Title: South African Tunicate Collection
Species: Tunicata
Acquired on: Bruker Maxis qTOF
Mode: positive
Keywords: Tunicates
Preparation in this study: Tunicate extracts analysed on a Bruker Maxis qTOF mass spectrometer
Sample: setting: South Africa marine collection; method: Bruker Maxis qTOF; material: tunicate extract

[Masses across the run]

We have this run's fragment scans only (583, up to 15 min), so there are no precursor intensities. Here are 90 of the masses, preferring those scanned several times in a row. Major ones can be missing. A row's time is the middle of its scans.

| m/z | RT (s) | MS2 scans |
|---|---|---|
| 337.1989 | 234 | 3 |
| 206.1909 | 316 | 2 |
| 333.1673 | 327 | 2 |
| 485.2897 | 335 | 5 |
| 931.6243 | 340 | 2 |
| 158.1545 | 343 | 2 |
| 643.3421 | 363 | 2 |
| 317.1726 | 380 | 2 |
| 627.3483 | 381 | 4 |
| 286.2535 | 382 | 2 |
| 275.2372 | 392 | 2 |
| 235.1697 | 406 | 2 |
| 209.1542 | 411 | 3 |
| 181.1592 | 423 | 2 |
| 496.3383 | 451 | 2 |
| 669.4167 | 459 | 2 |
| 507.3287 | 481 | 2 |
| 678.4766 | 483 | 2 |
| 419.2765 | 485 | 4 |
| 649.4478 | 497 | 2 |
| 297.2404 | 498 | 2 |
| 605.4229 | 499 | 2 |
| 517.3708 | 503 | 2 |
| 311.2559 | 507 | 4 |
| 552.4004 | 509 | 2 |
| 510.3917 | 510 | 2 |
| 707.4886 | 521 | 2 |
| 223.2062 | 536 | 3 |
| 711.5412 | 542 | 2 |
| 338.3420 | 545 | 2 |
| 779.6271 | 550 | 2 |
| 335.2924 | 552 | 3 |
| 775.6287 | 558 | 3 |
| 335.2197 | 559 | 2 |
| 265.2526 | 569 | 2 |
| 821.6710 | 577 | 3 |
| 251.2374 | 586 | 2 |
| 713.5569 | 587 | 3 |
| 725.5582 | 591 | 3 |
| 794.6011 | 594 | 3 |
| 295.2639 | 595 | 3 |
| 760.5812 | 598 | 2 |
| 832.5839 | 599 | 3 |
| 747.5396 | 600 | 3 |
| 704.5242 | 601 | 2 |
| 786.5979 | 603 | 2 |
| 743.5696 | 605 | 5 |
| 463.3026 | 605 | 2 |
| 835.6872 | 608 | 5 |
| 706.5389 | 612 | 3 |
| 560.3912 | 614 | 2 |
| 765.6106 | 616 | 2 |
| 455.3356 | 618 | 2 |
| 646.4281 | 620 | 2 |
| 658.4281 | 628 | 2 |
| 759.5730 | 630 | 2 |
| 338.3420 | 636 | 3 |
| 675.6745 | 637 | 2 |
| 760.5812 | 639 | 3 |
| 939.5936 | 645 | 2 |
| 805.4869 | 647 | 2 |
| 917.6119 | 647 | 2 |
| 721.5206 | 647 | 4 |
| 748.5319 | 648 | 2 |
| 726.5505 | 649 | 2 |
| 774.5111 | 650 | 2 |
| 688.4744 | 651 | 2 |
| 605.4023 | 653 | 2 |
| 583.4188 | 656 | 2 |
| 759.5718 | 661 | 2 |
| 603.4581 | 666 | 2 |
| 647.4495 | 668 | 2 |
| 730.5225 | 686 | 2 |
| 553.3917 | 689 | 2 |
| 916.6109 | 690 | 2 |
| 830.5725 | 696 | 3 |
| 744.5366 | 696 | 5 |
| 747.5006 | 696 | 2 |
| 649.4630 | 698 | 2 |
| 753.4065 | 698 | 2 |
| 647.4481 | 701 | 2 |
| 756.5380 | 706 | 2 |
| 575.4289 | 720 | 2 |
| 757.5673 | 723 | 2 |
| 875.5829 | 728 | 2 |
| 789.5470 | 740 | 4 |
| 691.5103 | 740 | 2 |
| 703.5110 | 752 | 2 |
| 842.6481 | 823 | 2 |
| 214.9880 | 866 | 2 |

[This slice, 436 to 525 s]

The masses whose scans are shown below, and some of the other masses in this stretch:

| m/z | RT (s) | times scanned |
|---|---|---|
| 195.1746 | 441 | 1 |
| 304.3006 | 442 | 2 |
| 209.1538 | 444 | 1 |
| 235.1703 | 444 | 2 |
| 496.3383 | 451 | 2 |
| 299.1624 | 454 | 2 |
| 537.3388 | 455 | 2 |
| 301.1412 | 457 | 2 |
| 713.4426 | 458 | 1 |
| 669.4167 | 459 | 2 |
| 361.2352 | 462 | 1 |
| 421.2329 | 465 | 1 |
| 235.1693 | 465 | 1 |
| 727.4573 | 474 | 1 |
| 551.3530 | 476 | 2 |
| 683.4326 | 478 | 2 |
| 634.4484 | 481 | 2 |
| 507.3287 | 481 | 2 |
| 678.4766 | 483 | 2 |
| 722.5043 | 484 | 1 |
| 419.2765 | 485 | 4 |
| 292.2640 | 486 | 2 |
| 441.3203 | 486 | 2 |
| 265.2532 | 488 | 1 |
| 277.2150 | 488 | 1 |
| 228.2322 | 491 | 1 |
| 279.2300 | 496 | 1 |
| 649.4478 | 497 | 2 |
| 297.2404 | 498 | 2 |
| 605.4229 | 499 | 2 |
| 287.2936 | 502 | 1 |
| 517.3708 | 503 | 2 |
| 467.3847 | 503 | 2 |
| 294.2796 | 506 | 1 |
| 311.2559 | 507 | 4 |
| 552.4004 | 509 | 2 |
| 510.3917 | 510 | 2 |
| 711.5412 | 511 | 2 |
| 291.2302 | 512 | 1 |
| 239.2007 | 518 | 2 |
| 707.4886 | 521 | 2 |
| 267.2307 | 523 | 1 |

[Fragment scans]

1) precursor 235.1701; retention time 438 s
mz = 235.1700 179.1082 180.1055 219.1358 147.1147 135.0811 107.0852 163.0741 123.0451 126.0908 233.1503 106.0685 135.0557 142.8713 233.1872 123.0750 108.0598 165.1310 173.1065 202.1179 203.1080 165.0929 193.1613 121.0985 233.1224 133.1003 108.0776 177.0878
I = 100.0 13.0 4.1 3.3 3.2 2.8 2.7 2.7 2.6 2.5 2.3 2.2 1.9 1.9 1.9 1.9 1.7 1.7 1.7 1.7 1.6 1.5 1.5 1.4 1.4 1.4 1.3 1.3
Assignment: Likely formula C15H22O2 ([M+H]+, ion C15H23O2+).

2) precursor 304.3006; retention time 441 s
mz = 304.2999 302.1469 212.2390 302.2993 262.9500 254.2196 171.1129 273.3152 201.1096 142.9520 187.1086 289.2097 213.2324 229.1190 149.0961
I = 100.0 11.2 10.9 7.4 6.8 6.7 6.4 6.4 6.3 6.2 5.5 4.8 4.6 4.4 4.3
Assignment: Tentative composition C21H38N+.

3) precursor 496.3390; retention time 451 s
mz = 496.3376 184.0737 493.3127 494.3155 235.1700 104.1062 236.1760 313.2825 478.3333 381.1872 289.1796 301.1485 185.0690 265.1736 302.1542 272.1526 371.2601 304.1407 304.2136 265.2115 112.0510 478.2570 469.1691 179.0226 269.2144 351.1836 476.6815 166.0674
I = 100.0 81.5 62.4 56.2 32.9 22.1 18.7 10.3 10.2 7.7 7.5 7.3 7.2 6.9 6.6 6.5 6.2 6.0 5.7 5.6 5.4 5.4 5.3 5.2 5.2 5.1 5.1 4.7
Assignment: Lipid: LPC 16:0 (C24H50NO7P, [M+H]+).
Peak formulas, by exact mass: 496.3376 C24H51NO7P+ (precursor); 478.3333 C24H49NO6P+ loss of H2O; 235.1700 C15H23O2+; 184.0737 C5H15NO4P+; 104.1062 C5H14NO+

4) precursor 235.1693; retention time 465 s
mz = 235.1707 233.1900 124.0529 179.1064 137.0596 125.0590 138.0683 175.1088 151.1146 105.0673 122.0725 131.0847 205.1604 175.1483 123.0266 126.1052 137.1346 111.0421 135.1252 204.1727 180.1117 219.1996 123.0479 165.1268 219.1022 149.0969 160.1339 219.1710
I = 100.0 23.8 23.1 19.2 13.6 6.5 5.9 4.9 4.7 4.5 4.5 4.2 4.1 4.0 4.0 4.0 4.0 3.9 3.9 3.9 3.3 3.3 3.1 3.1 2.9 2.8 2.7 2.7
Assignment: Likely formula C15H22O2 ([M+H]+, ion C15H23O2+).
Peak formulas, by exact mass: 235.1707 C15H23O2+ (precursor); 205.1604 C14H21O+ loss of CH2O; 179.1064 C11H15O2+ loss of C4H8; 175.1483 C13H19+ loss of C2H4O2; 165.1268 C11H17O+ loss of C4H6O; 149.0969 C10H13O+ loss of C5H10O; 137.0596 C8H9O2+ loss of C7H14; 131.0847 C10H11+

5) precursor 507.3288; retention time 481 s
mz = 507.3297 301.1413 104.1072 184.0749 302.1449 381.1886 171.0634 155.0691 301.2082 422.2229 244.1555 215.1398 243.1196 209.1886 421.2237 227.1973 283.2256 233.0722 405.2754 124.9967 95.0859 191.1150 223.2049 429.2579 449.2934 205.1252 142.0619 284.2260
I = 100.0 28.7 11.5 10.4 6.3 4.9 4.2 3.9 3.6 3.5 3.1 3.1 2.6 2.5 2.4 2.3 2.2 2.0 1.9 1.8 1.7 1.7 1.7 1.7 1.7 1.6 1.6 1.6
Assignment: Small ions: 104.1072 C5H14NO+, 95.0859 C7H11+. Often a marker: 104.1072 (choline); isomers are possible.

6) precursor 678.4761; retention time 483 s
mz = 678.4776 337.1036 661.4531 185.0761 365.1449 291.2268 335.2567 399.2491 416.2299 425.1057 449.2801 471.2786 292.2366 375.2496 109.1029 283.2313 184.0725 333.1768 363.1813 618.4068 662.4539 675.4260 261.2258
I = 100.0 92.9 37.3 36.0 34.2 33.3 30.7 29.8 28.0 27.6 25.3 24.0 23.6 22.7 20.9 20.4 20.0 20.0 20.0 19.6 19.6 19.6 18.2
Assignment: Tentative composition C35H68NO11+. This scan alone may not settle the call.

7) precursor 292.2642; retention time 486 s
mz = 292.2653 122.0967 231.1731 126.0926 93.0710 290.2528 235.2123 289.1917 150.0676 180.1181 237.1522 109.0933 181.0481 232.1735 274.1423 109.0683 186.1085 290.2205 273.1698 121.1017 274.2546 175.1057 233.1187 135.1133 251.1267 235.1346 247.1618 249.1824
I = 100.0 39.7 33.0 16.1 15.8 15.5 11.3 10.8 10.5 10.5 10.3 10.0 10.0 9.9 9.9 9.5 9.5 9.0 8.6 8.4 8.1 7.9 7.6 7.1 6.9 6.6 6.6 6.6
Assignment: Tentative composition C19H34NO+.

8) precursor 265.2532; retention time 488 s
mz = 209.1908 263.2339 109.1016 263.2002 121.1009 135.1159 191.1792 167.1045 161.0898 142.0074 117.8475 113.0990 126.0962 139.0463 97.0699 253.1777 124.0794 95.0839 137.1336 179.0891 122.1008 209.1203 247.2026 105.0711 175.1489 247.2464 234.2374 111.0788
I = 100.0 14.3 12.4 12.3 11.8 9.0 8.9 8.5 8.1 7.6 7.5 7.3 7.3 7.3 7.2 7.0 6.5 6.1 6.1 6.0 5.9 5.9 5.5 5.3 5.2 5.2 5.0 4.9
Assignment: Likely formula C18H32O ([M+H]+, ion C18H33O+).
Peak formulas, by exact mass: 209.1908 C14H25O+ loss of C4H8; 191.1792 C14H23+ loss of C4H10O; 137.1336 C10H17+; 135.1159 C10H15+; 121.1009 C9H13+; 109.1016 C8H13+; 105.0711 C8H9+

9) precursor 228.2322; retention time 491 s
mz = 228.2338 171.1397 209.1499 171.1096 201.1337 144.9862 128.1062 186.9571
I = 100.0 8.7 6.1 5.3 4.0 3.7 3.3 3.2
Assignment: Tentative composition C14H30NO+.

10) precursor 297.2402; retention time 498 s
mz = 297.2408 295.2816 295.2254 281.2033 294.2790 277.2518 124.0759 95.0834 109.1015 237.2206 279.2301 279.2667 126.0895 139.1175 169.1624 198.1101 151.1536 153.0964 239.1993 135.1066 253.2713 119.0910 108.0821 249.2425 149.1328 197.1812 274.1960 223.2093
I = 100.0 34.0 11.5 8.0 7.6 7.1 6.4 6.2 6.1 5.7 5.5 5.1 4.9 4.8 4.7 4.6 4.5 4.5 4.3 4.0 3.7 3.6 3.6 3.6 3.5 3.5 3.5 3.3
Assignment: Losses from the precursor: H2O to 279.2301, C2H4O2 to 237.2206.

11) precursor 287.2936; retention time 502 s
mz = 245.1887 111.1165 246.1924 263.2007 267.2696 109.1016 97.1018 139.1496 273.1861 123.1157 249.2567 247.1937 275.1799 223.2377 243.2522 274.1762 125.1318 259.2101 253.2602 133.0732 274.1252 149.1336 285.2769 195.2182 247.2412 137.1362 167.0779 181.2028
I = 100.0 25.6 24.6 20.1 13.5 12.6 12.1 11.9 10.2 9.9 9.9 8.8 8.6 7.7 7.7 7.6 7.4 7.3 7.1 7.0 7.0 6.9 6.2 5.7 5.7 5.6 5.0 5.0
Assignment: Unassigned.

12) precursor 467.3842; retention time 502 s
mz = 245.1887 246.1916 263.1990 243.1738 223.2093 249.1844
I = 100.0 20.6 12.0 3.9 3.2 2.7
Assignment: Tentative composition C30H52NaO2+.

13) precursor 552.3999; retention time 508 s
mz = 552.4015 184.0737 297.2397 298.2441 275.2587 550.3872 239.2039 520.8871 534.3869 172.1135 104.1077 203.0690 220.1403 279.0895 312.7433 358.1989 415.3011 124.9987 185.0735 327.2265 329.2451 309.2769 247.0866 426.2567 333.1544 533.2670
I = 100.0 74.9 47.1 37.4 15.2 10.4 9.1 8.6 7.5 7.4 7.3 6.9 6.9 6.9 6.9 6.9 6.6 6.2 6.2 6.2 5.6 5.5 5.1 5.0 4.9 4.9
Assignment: lysophosphatidylcholine; LPC 20:0; C28H58NO7P; [M+H]+. The spectrum gives chain length, not branching or attachment site.
Peak formulas, by exact mass: 552.4015 C28H59NO7P+ (precursor); 358.1989 C14H33NO7P+; 309.2769 C20H37O2+; 275.2587 C16H35O3+; 203.0690 C5H16O6P+; 184.0737 C5H15NO4P+; 172.1135 C12H14N+; 124.9987 C2H6O4P+; 104.1077 C5H14NO+

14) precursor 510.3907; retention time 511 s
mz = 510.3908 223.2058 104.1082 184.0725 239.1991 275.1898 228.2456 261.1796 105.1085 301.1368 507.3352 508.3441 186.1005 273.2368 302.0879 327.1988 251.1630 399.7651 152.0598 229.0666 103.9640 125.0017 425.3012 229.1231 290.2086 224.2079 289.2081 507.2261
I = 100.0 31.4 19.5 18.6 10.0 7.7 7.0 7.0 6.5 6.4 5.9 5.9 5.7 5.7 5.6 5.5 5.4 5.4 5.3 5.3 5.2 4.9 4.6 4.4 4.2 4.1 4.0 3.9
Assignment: Likely formula C26H56NO6P ([M+H]+, ion C26H57NO6P+). Class: Glycerophospholipids.
Peak formulas, by exact mass: 510.3908 C26H57NO6P+ (precursor); 425.3012 C21H46O6P+ loss of C5H11N; 251.1630 C15H23O3+; 239.1991 C15H27O2+; 223.2058 C15H27O+; 184.0725 C5H15NO4P+; 104.1082 C5H14NO+

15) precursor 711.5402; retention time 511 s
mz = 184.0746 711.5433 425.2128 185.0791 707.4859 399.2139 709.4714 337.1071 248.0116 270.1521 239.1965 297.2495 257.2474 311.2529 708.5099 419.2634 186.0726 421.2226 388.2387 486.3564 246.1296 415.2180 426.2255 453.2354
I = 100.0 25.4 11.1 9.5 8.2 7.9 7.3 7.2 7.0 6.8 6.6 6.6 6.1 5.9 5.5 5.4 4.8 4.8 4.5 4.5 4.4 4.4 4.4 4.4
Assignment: Tentatively the lipid SM 35:4;O2 (C40H75N2O6P, [M+H]+). This scan alone may not settle the call.
Peak formulas, by exact mass: 711.5433 C40H76N2O6P+ (precursor); 257.2474 C16H33O2+; 246.1296 C18H16N+

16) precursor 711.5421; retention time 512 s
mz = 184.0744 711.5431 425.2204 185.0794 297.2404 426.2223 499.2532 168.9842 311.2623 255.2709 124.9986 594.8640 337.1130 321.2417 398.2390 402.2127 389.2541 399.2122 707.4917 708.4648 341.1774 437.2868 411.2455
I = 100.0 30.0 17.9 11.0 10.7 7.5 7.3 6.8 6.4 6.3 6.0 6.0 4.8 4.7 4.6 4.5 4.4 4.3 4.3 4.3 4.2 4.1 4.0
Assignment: Likely the lipid SM 35:4;O2 (C40H75N2O6P, [M+H]+).
Peak formulas, by exact mass: 711.5431 C40H76N2O6P+ (precursor); 389.2541 C19H38N2O4P+; 255.2709 C17H35O+; 184.0744 C5H15NO4P+; 124.9986 C4HN2O3+

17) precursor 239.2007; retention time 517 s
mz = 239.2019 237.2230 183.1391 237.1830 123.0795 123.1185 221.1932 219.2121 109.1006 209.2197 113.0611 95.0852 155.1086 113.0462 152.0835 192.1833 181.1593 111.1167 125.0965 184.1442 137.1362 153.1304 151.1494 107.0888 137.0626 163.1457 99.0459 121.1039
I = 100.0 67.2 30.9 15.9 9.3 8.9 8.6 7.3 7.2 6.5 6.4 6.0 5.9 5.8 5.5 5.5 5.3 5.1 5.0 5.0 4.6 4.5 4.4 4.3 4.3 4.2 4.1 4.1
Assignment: Ion formula C15H27O2+; adduct and structure open.

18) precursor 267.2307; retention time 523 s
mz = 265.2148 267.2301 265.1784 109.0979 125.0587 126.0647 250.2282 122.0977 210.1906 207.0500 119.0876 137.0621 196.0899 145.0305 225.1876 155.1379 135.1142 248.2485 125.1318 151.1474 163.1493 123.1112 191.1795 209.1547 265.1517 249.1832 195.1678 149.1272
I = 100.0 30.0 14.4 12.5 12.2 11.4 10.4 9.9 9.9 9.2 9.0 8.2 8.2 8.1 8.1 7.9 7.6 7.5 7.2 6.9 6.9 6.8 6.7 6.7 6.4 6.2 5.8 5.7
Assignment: Tentative composition C17H31O2+. Another ion of the same compound would help confirm this.

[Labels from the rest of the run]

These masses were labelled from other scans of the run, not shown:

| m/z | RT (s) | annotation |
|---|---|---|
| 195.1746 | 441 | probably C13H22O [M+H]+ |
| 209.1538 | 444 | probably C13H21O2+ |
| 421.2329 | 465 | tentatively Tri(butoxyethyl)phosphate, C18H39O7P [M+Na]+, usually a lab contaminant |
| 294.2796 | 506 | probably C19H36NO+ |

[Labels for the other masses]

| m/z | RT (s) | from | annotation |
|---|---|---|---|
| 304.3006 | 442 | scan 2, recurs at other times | tentatively C21H38N+ (perhaps background, or a peak's tail) |
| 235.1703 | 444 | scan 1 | probably C15H22O2 [M+H]+ |
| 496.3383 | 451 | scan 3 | LPC 16:0, C24H50NO7P [M+H]+ |
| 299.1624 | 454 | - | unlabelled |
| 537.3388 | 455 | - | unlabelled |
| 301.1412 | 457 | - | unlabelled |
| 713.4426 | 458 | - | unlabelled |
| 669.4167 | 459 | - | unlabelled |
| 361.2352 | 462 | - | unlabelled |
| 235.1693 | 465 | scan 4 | probably C15H22O2 [M+H]+ |
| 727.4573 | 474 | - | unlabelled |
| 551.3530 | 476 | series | likely an ethoxylated polymer, in a series 44.026 Da apart in neutral mass |
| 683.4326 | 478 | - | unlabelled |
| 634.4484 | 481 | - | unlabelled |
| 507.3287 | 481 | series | likely an ethoxylated polymer, in a series 44.026 Da apart in neutral mass |
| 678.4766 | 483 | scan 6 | tentatively C35H68NO11+ |
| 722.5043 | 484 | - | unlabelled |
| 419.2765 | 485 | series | likely an ethoxylated polymer, in a series 44.026 Da apart in neutral mass |
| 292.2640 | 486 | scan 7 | tentatively C19H34NO+ |
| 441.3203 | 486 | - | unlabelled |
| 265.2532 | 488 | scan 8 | probably C18H32O [M+H]+ |
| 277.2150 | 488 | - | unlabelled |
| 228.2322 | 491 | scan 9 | tentatively C14H30NO+ |
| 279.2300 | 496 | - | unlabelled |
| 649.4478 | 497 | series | likely an ethoxylated polymer, in a series 44.026 Da apart in neutral mass |
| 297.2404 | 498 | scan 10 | unlabelled |
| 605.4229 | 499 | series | likely an ethoxylated polymer, in a series 44.026 Da apart in neutral mass |
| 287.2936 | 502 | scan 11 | unlabelled |
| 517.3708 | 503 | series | likely an ethoxylated polymer, in a series 44.026 Da apart in neutral mass |
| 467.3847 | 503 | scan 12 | tentatively C30H52NaO2+ |
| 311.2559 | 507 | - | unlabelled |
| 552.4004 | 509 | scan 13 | LPC 20:0, C28H58NO7P [M+H]+ |
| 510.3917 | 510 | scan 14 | probably C26H56NO6P [M+H]+ |
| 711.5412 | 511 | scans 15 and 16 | likely SM 35:4;O2, C40H75N2O6P [M+H]+ |
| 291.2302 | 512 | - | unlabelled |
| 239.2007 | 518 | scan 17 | probably C15H27O2+ |
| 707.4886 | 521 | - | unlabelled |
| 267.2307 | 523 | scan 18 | tentatively C17H31O2+ |